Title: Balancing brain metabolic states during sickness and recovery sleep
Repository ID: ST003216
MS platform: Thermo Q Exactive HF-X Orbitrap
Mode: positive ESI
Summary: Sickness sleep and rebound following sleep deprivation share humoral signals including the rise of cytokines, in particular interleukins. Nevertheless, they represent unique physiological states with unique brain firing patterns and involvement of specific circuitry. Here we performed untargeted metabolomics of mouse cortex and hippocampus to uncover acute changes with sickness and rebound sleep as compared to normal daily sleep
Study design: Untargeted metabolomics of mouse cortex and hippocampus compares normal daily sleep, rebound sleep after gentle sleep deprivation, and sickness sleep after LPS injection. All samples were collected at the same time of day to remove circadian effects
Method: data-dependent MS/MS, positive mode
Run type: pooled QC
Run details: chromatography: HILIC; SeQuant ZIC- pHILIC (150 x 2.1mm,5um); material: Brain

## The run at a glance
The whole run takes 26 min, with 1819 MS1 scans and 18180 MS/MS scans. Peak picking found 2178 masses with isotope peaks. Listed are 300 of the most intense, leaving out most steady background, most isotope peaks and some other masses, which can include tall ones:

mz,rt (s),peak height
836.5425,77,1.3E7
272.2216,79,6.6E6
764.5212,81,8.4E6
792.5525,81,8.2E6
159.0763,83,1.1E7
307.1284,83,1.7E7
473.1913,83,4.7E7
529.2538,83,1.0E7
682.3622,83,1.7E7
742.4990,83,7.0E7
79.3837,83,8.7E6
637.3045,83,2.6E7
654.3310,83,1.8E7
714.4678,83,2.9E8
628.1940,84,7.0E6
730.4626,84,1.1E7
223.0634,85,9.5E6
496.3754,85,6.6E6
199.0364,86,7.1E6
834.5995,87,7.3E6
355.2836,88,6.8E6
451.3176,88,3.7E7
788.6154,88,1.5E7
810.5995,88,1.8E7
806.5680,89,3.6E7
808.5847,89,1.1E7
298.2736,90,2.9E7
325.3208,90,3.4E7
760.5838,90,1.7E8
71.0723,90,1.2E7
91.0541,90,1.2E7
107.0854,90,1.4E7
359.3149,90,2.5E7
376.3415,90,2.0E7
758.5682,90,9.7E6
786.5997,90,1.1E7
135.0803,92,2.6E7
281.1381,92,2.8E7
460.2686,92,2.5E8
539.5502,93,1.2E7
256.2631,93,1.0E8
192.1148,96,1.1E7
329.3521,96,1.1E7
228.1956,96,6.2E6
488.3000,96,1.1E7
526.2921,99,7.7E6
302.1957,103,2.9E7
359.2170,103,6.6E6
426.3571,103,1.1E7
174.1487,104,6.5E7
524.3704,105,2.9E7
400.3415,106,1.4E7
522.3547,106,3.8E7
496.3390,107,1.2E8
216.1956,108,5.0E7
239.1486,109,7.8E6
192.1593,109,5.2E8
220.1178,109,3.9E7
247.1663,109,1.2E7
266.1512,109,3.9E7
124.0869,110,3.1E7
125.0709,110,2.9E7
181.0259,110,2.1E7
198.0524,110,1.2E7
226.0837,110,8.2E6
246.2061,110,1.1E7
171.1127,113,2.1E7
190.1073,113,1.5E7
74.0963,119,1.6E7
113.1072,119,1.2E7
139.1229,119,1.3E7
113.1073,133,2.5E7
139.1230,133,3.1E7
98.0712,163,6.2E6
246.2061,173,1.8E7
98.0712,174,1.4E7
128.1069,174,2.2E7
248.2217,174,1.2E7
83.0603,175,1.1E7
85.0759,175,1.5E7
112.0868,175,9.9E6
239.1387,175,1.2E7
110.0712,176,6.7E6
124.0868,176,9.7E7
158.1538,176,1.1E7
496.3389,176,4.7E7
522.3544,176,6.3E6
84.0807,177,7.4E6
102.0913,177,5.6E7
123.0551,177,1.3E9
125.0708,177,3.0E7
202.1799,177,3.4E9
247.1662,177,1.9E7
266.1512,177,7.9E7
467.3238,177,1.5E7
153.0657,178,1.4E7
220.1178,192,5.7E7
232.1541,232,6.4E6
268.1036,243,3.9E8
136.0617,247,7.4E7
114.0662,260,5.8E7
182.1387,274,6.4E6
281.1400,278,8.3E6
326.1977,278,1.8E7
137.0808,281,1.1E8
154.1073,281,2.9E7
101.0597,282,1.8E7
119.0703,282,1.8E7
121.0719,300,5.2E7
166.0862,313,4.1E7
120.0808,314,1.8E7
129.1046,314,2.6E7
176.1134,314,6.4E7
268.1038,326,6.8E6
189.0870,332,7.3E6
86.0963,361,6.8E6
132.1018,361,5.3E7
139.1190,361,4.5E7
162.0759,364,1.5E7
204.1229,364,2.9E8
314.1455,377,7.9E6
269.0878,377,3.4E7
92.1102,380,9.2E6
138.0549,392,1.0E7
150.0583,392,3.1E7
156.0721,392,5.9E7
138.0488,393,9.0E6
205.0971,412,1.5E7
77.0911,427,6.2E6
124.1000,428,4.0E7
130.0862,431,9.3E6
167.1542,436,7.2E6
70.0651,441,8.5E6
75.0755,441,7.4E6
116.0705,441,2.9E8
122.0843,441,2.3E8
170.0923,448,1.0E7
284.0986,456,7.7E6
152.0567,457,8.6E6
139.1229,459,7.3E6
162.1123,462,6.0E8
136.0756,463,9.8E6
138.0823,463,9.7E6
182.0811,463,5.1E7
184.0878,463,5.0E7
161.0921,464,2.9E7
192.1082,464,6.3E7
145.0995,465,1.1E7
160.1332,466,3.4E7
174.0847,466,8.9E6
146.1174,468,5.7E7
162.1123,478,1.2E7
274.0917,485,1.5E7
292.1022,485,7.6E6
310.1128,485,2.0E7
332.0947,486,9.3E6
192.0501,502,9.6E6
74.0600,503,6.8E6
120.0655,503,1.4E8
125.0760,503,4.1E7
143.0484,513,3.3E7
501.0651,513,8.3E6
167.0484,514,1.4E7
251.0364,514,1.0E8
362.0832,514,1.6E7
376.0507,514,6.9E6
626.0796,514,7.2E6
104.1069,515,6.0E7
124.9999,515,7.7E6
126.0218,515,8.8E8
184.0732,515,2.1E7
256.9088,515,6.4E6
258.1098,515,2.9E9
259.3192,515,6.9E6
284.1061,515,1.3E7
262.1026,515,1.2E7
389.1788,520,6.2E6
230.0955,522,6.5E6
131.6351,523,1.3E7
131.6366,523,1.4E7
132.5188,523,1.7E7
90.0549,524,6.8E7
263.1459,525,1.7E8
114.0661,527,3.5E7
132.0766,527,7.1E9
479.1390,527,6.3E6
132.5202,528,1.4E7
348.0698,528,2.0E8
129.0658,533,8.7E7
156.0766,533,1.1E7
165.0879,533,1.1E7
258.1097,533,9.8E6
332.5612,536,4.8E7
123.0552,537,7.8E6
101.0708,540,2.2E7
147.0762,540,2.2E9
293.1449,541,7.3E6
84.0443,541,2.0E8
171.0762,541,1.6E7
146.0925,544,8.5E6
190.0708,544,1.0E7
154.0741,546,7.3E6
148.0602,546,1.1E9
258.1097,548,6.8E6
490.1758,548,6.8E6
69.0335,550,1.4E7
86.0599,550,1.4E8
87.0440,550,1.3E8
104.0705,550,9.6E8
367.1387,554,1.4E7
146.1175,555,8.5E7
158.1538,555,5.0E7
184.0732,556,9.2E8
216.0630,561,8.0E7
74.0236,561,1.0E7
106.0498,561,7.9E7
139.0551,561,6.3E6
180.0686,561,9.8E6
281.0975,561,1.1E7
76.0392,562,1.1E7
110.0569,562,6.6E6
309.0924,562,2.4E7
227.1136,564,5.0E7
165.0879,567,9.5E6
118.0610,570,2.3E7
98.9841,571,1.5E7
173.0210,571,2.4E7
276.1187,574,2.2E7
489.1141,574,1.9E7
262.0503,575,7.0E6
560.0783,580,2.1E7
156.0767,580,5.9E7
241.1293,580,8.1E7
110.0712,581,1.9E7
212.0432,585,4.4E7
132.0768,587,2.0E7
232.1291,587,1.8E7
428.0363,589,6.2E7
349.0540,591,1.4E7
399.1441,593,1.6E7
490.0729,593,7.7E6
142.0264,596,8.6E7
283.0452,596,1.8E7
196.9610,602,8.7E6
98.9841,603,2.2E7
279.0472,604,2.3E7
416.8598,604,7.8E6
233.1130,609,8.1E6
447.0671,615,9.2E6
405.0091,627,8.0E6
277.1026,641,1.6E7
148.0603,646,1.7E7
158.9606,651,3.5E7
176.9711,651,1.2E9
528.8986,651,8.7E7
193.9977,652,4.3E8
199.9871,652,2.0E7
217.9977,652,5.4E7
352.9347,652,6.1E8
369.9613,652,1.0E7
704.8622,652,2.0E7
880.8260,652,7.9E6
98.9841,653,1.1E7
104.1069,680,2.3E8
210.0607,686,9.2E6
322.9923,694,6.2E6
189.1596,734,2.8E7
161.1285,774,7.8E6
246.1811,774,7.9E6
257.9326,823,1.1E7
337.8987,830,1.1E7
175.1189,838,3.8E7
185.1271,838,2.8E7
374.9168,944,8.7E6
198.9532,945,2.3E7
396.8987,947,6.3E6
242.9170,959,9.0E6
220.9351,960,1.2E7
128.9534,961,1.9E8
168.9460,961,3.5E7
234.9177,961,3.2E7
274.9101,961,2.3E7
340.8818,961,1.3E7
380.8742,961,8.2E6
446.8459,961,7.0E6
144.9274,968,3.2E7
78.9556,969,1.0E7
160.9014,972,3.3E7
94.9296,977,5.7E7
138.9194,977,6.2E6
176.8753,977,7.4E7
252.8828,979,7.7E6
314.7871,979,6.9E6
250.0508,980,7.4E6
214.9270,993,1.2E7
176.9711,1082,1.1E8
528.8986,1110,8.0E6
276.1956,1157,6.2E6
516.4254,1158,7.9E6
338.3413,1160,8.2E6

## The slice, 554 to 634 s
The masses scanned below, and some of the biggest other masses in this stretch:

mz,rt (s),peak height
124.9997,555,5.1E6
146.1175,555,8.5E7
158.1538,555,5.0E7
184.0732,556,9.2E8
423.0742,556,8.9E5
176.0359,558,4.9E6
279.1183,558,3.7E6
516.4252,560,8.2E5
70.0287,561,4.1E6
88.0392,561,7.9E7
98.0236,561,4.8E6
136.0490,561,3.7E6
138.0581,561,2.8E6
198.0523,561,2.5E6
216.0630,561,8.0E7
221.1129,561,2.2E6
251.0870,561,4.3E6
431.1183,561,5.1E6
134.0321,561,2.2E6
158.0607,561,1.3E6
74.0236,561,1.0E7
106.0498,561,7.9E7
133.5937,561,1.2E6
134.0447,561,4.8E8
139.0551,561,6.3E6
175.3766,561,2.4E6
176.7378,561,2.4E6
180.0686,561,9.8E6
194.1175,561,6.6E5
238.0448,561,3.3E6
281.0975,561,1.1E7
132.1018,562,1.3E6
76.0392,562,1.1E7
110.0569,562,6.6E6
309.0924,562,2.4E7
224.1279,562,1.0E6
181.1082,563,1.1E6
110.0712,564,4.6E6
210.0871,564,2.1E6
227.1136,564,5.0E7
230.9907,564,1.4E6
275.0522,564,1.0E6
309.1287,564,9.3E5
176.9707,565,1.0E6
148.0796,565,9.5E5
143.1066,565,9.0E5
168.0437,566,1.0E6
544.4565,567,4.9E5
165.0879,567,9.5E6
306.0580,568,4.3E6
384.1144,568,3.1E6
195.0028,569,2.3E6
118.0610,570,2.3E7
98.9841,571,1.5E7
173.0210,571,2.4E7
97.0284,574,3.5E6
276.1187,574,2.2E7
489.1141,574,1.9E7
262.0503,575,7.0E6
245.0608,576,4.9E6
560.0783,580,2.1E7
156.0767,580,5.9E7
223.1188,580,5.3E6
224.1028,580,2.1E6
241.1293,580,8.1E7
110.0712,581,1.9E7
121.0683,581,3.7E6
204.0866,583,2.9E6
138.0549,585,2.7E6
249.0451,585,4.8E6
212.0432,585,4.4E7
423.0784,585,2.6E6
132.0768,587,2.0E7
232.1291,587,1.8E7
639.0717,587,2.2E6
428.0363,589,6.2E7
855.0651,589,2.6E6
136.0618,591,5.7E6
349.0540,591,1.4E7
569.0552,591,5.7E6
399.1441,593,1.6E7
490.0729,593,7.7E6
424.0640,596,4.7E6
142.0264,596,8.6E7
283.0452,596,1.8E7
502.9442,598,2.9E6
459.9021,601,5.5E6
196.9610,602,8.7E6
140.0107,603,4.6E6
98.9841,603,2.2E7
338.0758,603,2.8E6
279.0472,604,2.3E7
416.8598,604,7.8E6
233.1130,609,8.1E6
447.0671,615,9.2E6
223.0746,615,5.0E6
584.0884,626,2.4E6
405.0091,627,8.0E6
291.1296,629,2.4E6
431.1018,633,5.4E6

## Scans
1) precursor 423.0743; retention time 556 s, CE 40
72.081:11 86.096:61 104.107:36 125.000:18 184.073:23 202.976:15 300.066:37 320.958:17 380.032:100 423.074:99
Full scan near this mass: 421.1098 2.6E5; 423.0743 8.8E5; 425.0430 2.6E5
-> Small ions: 104.107 C5H14NO+, 86.096 C5H12N+, 72.081 C4H10N+. Commonly read as 104.107 (choline), though other structures fit.

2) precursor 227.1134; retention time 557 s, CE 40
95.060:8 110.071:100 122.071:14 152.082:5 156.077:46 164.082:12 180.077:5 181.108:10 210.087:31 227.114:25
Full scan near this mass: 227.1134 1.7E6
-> Putatively Carnosine (C9H14N4O3, [M+H]+): C(=O)(CCN)NC(Cc1cnc[nH]1)C(=O)O. Compound class: Organic acids and derivatives > Peptidomimetics.
Peak assignments: 227.114 C9H15N4O3+ (precursor) | 210.087 C9H12N3O3+ | 181.108 C8H13N4O+ | 180.077 C8H10N3O2+ | 164.082 C8H10N3O+ | 156.077 C6H10N3O2+ | 152.082 C7H10N3O+ | 122.071 C6H8N3+ | 110.071 C5H8N3+ histidine immonium | 95.060 C5H7N2+

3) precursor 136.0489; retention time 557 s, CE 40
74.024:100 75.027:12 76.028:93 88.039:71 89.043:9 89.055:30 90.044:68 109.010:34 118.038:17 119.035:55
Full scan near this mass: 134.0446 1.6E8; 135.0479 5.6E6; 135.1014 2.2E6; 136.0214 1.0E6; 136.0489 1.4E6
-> Mass differences fit CH2O2 to 90.044, C2H4O2 to 76.028. Small ions: 88.039 C3H6NO2+, 74.024 C2H4NO2+. The spectrum may be mixed.

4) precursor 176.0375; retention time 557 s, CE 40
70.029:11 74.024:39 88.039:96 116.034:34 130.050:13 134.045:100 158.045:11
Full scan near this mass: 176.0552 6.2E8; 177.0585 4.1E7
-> Ion formula probably C6H10NO3S+. Confidence 0.75. Class: Carboxylic acids and derivatives. The spectrum may be mixed.
Peak assignments: 130.050 C5H8NO3+ | 116.034 C4H6NO3+ | 88.039 C3H6NO2+ | 74.024 C2H4NO2+ | 70.029 C3H4NO+

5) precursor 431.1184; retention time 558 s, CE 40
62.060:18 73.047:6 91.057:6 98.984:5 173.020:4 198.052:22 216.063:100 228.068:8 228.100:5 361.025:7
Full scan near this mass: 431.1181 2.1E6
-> Ion formula probably C10H29N2O12P2+. Confidence 0.84. Class: Glycerophospholipids.
Peak assignments: 228.100 C7H19NO5P+ | 216.063 C5H15NO6P+ | 198.052 C5H13NO5P+ | 173.020 C3H10O6P+ | 98.984 H4O4P+ | 62.060 C2H8NO+

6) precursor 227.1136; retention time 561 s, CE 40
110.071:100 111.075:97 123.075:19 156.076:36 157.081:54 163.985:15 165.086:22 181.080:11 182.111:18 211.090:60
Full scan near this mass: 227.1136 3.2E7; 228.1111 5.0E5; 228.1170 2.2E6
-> Likely formula C9H14N4O3 ([M+H]+, ion C9H15N4O3+). Some main peaks are unassigned, so the spectrum may be mixed.

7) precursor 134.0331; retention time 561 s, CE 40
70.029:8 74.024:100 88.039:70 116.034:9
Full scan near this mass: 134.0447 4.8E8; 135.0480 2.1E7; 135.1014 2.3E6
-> Small ions: 88.039 C3H6NO2+, 74.024 C2H4NO2+, 70.029 C3H4NO+. The spectrum may be mixed.

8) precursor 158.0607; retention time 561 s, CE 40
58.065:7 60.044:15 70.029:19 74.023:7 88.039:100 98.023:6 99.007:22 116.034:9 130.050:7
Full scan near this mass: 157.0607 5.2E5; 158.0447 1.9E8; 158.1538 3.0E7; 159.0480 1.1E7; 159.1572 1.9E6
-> Not annotated. The spectrum may be mixed.

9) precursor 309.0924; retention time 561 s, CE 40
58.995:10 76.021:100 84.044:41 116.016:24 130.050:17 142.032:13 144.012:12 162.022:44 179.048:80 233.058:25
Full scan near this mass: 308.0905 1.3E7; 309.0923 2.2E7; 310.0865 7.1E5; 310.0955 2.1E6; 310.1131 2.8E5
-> Small ions: 130.050 C5H8NO3+, 84.044 C4H6NO+. Commonly read as 84.044 (glutamate or glutamine fragment), though other structures fit.

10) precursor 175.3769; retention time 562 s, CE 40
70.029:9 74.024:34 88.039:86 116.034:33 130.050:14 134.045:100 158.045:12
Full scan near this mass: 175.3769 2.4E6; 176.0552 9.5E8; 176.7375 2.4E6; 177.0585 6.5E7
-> No confident match or formula.

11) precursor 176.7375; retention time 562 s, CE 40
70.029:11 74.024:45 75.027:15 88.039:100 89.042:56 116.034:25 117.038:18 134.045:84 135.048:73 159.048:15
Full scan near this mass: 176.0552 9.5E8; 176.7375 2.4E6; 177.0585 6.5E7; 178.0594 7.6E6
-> Unassigned. The spectrum may be mixed.

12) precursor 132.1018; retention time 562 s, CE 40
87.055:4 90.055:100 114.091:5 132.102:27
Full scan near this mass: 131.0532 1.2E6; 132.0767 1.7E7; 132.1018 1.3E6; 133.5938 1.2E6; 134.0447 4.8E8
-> Likely formula C6H13NO2 ([M+H]+, ion C6H14NO2+). Confidence 0.96. Class: Carboxylic acids and derivatives.
Peak assignments: 132.102 C6H14NO2+ (precursor) | 114.091 C6H12NO+ | 90.055 C3H8NO2+
Chance of each structure for C6H13NO2 [M+H]+: 2-(propan-2-ylamino)propanoic acid, CC(C)NC(C)C(=O)O (0.05) | Leucine, CC(C)CC(N)C(=O)O (0.05) | other (0.90)

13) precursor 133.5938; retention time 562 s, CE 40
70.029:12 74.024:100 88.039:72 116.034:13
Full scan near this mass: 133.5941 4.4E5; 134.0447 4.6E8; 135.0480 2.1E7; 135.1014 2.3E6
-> No annotation. The spectrum may be mixed.

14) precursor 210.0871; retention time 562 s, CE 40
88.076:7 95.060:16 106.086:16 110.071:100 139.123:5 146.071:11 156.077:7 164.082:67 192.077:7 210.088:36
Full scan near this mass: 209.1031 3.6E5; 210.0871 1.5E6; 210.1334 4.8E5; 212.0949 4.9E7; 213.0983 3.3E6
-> Appears at about the same time as scan 2, and together they fit one molecule, C9H14N4O3, as [M+H]+ there and [M+H-NH3]+ here. The ion is then C9H12N3O3+.
Peak assignments: 210.088 C9H12N3O3+ (precursor) | 192.077 C9H10N3O2+ | 164.082 C8H10N3O+ | 156.077 C6H10N3O2+ | 146.071 C8H8N3+ | 110.071 C5H8N3+ | 95.060 C5H7N2+

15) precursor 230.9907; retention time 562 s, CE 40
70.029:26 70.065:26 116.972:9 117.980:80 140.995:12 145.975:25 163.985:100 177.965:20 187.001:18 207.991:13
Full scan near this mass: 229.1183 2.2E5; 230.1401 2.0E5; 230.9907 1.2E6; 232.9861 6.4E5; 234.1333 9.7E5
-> Likely inorganic or metal-containing ion. Confidence 0.80.

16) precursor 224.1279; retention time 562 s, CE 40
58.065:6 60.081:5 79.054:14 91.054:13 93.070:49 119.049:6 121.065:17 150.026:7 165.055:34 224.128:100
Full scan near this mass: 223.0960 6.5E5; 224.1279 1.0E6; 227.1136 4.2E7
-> The ion is C12H18NO3+. Confidence 1.00.
Peak assignments: 224.128 C12H18NO3+ (precursor) | 165.055 C9H9O3+ | 121.065 C8H9O+ | 119.049 C8H7O+ | 93.070 C7H9+ | 91.054 C7H7+ | 79.054 C6H7+ | 60.081 C3H10N+ | 58.065 C3H8N+
Chance of each structure for C12H18NO3 [M]+: tyrosine betaine, C[N+](C)(C)C(Cc1ccc(O)cc1)C(=O)O (0.10) | C[N+](C)(C)CC(OC(=O)O)c1ccccc1 (in silico) (0.05) | other (0.85)

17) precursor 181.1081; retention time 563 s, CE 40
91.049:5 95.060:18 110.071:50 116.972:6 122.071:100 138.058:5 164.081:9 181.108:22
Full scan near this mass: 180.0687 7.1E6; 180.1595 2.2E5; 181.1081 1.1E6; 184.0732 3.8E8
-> The ion is C8H13N4O+. Confidence 1.00.
Peak assignments: 181.108 C8H13N4O+ (precursor) | 164.081 C8H10N3O+ | 122.071 C6H8N3+ | 110.071 C5H8N3+ | 95.060 C5H7N2+

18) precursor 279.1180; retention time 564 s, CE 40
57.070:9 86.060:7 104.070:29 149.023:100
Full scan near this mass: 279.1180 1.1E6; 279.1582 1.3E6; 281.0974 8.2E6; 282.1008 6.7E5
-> Small ions: 104.070 C4H10NO2+, 86.060 C4H8NO+, 57.070 C4H9+. The spectrum may be mixed.

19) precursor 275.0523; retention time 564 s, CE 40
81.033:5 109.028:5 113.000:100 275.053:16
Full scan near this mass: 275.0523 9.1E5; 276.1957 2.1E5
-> [M+H]+ of C7H15O9P; best candidate, uncertain: COP(=O)(O)OC1C(O)C(O)C(O)C(O)C1O. Confidence 0.66.
Peak assignments: 275.053 C7H16O9P+ (precursor) | 113.000 CH6O4P+ | 109.028 C6H5O2+ | 81.033 C5H5O+
Chance of each structure for C7H15O9P [M+H]+: COP(=O)(O)OC1C(O)C(O)C(O)C(O)C1O (0.66) | other (0.34)

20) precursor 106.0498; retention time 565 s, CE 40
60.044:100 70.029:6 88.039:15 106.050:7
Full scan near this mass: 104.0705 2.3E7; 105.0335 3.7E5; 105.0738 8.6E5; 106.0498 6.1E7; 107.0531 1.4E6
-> Best structure, with high confidence: SERINE, NC(CO)C(=O)O (C3H7NO3, [M+H]+). Confidence 0.92. Class: Carboxylic acids and derivatives.
Peak assignments: 106.050 C3H8NO3+ (precursor) | 88.039 C3H6NO2+ | 70.029 C3H4NO+ | 60.044 C2H6NO+
Chance of each structure for C3H7NO3 [M+H]+: SERINE, NC(CO)C(=O)O (0.92) | other (0.08)

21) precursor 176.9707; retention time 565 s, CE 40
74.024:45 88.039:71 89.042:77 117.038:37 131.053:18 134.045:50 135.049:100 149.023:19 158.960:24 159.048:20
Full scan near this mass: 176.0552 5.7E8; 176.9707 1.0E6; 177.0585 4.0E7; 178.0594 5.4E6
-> Ion formula probably CH7O6P2+. Some main peaks are unassigned, so the spectrum may be mixed. The spectrum may be mixed.

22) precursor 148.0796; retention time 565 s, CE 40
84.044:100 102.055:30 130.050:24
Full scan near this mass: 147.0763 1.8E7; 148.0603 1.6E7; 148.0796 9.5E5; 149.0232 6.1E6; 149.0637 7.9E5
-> Likely Glutamine, NC(=O)CCC(N)C(=O)O (C5H10N2O3, [M+H]+). Confidence 0.85. Class: Carboxylic acids and derivatives. The selected precursor is its M+1 isotope peak. The spectrum may be mixed.

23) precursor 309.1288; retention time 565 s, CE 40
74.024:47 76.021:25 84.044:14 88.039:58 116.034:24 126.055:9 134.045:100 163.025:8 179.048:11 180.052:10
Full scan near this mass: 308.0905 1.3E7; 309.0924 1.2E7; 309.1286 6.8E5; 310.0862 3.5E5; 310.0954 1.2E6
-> Ion formula probably C11H21N2O8+. This spectrum alone may not be enough to confirm it. Confidence 0.54. The spectrum may be mixed.
Peak assignments: 163.025 C5H7O6+ | 134.045 C4H8NO4+ | 126.055 C6H8NO2+ | 116.034 C4H6NO3+ | 88.039 C3H6NO2+ | 84.044 C4H6NO+ | 74.024 C2H4NO2+

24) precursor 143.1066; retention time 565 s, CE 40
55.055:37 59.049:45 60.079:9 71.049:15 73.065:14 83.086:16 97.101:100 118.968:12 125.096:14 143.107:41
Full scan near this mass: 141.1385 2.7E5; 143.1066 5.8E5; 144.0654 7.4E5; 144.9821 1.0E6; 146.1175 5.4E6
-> Likely formula C8H14O2 ([M+H]+, ion C8H15O2+). Confidence 0.72.
Peak assignments: 143.107 C8H15O2+ (precursor) | 125.096 C8H13O+ | 97.101 C7H13+ | 83.086 C6H11+ | 73.065 C4H9O+ | 71.049 C4H7O+ | 59.049 C3H7O+ | 55.055 C4H7+

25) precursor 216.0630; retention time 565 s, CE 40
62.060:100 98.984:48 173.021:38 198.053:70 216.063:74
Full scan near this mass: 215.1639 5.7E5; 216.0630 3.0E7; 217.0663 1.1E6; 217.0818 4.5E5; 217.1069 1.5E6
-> Likely glycerol-3-phosphoethanolamine, NCCOP(=O)(O)OCC(O)CO (C5H14NO6P, [M+H]+). Confidence 0.87. Class: Glycerophospholipids.
Peak assignments: 216.063 C5H15NO6P+ (precursor) | 198.053 C5H13NO5P+ | 173.021 C3H10O6P+ | 98.984 H4O4P+ | 62.060 C2H8NO+
Chance of each structure for C5H14NO6P [M+H]+: glycerol-3-phosphoethanolamine, NCCOP(=O)(O)OCC(O)CO (0.87) | other (0.13)

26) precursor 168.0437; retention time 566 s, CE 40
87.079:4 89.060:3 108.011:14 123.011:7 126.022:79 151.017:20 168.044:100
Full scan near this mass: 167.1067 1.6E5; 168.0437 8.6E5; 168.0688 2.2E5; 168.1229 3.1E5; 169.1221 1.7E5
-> [M+H]+ of C3H9N3O3S; best candidate, uncertain: 2-carbamimidamidoethanesulfonic acid, N=C(N)NCCS(=O)(=O)O. Confidence 0.70. Class: Organic sulfonic acids and derivatives.
Peak assignments: 168.044 C3H10N3O3S+ (precursor) | 151.017 C3H7N2O3S+ | 126.022 C2H8NO3S+ | 108.011 C2H6NO2S+
Chance of each structure for C3H9N3O3S [M+H]+: 2-carbamimidamidoethanesulfonic acid, N=C(N)NCCS(=O)(=O)O (0.70) | other (0.30)

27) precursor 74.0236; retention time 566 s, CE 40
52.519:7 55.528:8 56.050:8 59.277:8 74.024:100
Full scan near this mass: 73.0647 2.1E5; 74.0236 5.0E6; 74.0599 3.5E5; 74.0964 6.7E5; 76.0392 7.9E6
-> The ion is C2H4NO2+. Possibly formed in the source.

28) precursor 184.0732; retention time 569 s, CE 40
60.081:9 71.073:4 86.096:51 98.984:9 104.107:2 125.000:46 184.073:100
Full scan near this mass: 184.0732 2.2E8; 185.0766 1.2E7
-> The ion is C5H15NO4P+. Confidence 1.00.
Peak assignments: 184.073 C5H15NO4P+ (precursor) | 125.000 C2H6O4P+ | 104.107 C5H14NO+ | 98.984 H4O4P+ | 86.096 C5H12N+ | 60.081 C3H10N+

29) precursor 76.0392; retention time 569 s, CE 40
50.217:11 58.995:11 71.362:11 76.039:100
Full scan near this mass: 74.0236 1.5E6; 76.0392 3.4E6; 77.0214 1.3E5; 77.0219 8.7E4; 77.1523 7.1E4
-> Ion formula probably C2H6NO2+. A better scan would help confirm this.

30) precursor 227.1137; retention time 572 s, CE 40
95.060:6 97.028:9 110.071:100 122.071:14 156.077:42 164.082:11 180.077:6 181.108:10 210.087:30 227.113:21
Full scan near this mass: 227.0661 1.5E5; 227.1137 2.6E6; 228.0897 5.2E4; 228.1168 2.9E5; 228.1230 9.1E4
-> Carnosine, C9H14N4O3, [M+H]+, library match (level 2). SMILES NCCC(=O)NC(Cc1cnc[nH]1)C(=O)O. Compound class: Organic acids and derivatives / Peptidomimetics.
Peak assignments: 227.113 C9H15N4O3+ (precursor) | 210.087 C9H12N3O3+ | 181.108 C8H13N4O+ | 180.077 C8H10N3O2+ | 164.082 C8H10N3O+ | 156.077 C6H10N3O2+ | 122.071 C6H8N3+ | 110.071 C5H8N3+ histidine immonium | 95.060 C5H7N2+

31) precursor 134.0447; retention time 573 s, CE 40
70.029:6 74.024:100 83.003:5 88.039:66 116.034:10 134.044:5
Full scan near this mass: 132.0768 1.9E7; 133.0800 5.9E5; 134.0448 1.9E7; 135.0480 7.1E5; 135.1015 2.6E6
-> The ion is C4H8NO4+. Confidence 1.00. Class: Carboxylic acids and derivatives.
Peak assignments: 134.044 C4H8NO4+ (precursor) | 116.034 C4H6NO3+ | 88.039 C3H6NO2+ | 74.024 C2H4NO2+ | 70.029 C3H4NO+

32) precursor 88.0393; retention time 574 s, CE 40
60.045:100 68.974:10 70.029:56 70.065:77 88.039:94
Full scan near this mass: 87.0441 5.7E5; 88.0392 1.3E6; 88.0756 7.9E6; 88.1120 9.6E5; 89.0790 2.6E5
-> Appears at about the same time as scan 20, and together they fit one molecule, C3H7NO3, as [M+H]+ there and [M+H-H2O]+ here. That would make the ion C3H6NO2+.
Peak assignments: 88.039 C3H6NO2+ (precursor) | 70.029 C3H4NO+ | 60.045 C2H6NO+
Chance of each structure for C3H5NO2 [M+H]+: Dehydroalanine, C=C(N)C(=O)O (0.15) | 2-Oxazolidinone, O=C1NCCO1 (0.15) | aziridine-2-carboxylic acid, O=C(O)C1CN1 (0.03) | other (0.67)

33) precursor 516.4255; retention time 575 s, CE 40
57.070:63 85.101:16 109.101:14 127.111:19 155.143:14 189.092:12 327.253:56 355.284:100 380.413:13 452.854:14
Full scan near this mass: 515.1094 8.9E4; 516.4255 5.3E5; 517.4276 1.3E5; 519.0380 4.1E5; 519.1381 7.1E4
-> The ion is C29H58NO6+. Confidence 1.00. Class: Glycerolipids.
Peak assignments: 355.284 C21H39O4+ | 327.253 C19H35O4+ | 155.143 C10H19O+ | 127.111 C8H15O+ | 109.101 C8H13+ | 85.101 C6H13+ | 57.070 C4H9+

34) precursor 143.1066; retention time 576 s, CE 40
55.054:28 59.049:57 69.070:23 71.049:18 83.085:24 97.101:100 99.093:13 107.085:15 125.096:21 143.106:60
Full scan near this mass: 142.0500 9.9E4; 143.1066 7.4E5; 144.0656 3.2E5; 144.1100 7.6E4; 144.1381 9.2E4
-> Likely formula C8H14O2 ([M+H]+, ion C8H15O2+). Confidence 0.73.
Peak assignments: 143.106 C8H15O2+ (precursor) | 125.096 C8H13O+ | 107.085 C8H11+ | 97.101 C7H13+ | 83.085 C6H11+ | 71.049 C4H7O+ | 69.070 C5H9+ | 59.049 C3H7O+ | 55.054 C4H7+

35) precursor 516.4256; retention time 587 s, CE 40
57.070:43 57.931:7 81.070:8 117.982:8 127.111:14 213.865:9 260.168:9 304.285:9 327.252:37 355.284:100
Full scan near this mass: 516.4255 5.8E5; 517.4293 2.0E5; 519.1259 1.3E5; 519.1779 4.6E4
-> The ion is C29H58NO6+. Confidence 1.00. Class: Glycerolipids.
Peak assignments: 355.284 C21H39O4+ | 327.252 C19H35O4+ | 304.285 C17H38NO3+ | 127.111 C8H15O+ | 81.070 C6H9+ | 57.070 C4H9+

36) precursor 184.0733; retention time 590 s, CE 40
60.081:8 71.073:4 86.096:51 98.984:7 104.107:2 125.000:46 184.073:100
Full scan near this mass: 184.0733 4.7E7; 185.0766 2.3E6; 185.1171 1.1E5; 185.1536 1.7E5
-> The ion is C5H15NO4P+. Possibly formed in the source. Confidence 1.00.
Peak assignments: 184.073 C5H15NO4P+ (precursor) | 125.000 C2H6O4P+ | 104.107 C5H14NO+ | 98.984 H4O4P+ | 86.096 C5H12N+ | 60.081 C3H10N+

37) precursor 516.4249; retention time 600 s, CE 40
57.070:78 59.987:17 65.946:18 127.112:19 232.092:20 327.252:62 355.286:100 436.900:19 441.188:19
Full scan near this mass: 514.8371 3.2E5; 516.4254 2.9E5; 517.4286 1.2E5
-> The ion is C29H58NO6+. A better scan would help confirm this.

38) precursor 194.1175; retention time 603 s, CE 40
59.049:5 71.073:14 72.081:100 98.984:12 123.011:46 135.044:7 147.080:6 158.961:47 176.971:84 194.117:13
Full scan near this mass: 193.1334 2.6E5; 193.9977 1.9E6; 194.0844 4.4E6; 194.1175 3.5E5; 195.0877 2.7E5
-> Small ions: 72.081 C4H10N+, 59.049 C3H7O+. The spectrum may be mixed.

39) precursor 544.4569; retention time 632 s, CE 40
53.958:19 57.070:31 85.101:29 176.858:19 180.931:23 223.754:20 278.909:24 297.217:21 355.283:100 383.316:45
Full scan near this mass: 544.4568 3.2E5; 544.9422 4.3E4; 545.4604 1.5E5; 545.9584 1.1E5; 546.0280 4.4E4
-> Ion formula probably C31H62NO6+.
Peak assignments: 383.316 C23H43O4+ | 355.283 C21H39O4+ | 85.101 C6H13+ | 57.070 C4H9+

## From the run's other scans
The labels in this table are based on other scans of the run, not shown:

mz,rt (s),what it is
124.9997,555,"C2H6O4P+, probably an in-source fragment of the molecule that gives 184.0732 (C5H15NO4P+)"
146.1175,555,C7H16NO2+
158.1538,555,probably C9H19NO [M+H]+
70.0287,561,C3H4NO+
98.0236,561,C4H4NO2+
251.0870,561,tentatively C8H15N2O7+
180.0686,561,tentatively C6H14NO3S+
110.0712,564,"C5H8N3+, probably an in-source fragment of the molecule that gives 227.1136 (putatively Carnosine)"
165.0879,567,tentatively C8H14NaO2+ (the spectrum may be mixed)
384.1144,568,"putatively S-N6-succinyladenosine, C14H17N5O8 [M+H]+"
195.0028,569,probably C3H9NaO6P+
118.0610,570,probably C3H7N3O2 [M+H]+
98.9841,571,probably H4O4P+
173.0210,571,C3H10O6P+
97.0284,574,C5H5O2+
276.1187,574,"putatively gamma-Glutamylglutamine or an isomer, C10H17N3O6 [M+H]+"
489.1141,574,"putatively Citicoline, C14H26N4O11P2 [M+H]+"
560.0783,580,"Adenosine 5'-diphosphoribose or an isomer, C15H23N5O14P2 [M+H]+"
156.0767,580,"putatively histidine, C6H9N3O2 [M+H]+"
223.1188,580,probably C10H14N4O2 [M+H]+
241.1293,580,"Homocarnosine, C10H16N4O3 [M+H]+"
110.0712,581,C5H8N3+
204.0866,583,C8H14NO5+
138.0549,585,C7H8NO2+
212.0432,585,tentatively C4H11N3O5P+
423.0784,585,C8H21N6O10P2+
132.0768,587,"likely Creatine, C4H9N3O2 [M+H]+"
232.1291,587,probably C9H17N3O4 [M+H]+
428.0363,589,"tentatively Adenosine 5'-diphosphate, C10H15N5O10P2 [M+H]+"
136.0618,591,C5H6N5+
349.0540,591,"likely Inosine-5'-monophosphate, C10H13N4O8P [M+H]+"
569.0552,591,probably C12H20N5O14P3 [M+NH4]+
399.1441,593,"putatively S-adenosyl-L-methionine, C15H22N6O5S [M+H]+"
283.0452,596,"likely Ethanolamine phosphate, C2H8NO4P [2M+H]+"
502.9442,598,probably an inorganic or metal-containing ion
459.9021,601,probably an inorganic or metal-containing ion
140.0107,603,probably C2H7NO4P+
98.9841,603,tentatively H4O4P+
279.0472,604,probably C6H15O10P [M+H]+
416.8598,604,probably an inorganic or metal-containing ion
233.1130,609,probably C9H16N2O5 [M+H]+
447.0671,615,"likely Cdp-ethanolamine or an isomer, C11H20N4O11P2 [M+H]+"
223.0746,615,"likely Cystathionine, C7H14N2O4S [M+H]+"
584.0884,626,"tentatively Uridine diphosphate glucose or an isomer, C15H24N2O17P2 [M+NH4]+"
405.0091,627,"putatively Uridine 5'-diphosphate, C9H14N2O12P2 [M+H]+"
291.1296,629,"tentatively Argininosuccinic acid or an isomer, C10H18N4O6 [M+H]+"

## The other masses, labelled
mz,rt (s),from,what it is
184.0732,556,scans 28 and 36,C5H15NO4P+
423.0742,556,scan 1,unassigned
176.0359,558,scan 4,tentatively C6H10NO3S+ (the spectrum may be mixed)
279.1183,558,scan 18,unassigned
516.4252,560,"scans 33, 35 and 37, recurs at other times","C29H58NO6+ (perhaps background, or a peak's tail)"
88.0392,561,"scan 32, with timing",probably [M+H-H2O]+ of the molecule that gives 106.0498 (SERINE)
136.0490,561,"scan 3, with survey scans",probably an isotope peak of 134.0447
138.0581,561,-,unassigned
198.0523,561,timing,probably an in-source fragment of the molecule that gives 216.0630 (likely glycerol-3-phosphoethanolamine)
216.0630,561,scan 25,"likely glycerol-3-phosphoethanolamine, C5H14NO6P [M+H]+"
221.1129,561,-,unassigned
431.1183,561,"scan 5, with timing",probably [2M+H]+ of the molecule that gives 216.0630 (likely glycerol-3-phosphoethanolamine)
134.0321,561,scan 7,unassigned
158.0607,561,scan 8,unassigned
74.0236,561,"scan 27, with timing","C2H4NO2+, probably an in-source fragment of the molecule that gives 134.0447 (C4H8NO4+)"
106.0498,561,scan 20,"SERINE, C3H7NO3 [M+H]+"
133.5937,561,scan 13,unassigned
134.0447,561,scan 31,C4H8NO4+
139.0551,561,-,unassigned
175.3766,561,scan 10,unassigned
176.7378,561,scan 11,unassigned
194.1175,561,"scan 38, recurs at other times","unassigned (perhaps background, or a peak's tail)"
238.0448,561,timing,probably [M+Na]+ of the molecule that gives 216.0630 (likely glycerol-3-phosphoethanolamine)
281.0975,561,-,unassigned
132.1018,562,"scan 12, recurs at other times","probably C6H13NO2 [M+H]+ (perhaps background, or a peak's tail)"
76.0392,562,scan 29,tentatively C2H6NO2+
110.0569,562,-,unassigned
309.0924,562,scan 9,unassigned
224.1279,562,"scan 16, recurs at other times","C12H18NO3+ (perhaps background, or a peak's tail)"
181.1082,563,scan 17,C8H13N4O+
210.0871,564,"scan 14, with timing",probably [M+H-NH3]+ of the molecule that gives 227.1136 (putatively Carnosine)
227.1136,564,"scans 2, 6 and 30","putatively Carnosine, C9H14N4O3 [M+H]+"
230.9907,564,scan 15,probably an inorganic or metal-containing ion
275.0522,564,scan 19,"tentatively COP(=O)(O)OC1C(O)C(O)C(O)C(O)C1O, C7H15O9P [M+H]+"
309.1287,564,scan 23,tentatively C11H21N2O8+ (the spectrum may be mixed)
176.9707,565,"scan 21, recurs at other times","tentatively CH7O6P2+ (the spectrum may be mixed) (perhaps background, or a peak's tail)"
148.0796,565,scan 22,perhaps an isotope peak of C5H11N2O3+
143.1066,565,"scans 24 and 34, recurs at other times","probably C8H14O2 [M+H]+ (perhaps background, or a peak's tail)"
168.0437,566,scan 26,"tentatively 2-carbamimidamidoethanesulfonic acid, C3H9N3O3S [M+H]+"
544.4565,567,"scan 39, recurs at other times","tentatively C31H62NO6+ (perhaps background, or a peak's tail)"
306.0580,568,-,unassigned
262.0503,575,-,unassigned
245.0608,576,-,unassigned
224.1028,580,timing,probably [M+H-NH3]+ of the molecule that gives 241.1293 (Homocarnosine)
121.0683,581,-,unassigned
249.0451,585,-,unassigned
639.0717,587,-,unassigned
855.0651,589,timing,probably [2M+H]+ of the molecule that gives 428.0363 (tentatively Adenosine 5'-diphosphate)
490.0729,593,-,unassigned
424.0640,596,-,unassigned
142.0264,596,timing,probably [M+H]+ of the molecule that gives 283.0452 (likely Ethanolamine phosphate)
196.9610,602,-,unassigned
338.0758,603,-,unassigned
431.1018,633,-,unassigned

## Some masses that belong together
- At 561 s, 4 masses probably come from one molecule, likely glycerol-3-phosphoethanolamine (C5H14NO6P): 216.0630 [M+H]+, 238.0448 [M+Na]+, 431.1183 [2M+H]+ and 198.0523 fragment.
- At 561 s, 2 masses probably come from one molecule, SERINE (C3H7NO3): 106.0498 [M+H]+ and 88.0392 [M+H-H2O]+.
- At 564 s, 3 masses probably come from one molecule, putatively Carnosine (C9H14N4O3): 227.1136 [M+H]+, 210.0871 [M+H-NH3]+ and 110.0712 fragment.
- At 580 s, 2 masses probably come from one molecule, Homocarnosine (C10H16N4O3): 241.1293 [M+H]+ and 224.1028 [M+H-NH3]+.
- At 589 s, 2 masses probably come from one molecule, tentatively Adenosine 5'-diphosphate (C10H15N5O10P2): 428.0363 [M+H]+ and 855.0651 [2M+H]+.
- At 596 s, 2 masses probably come from one molecule, likely Ethanolamine phosphate (C2H8NO4P): 283.0452 [2M+H]+ and 142.0264 [M+H]+.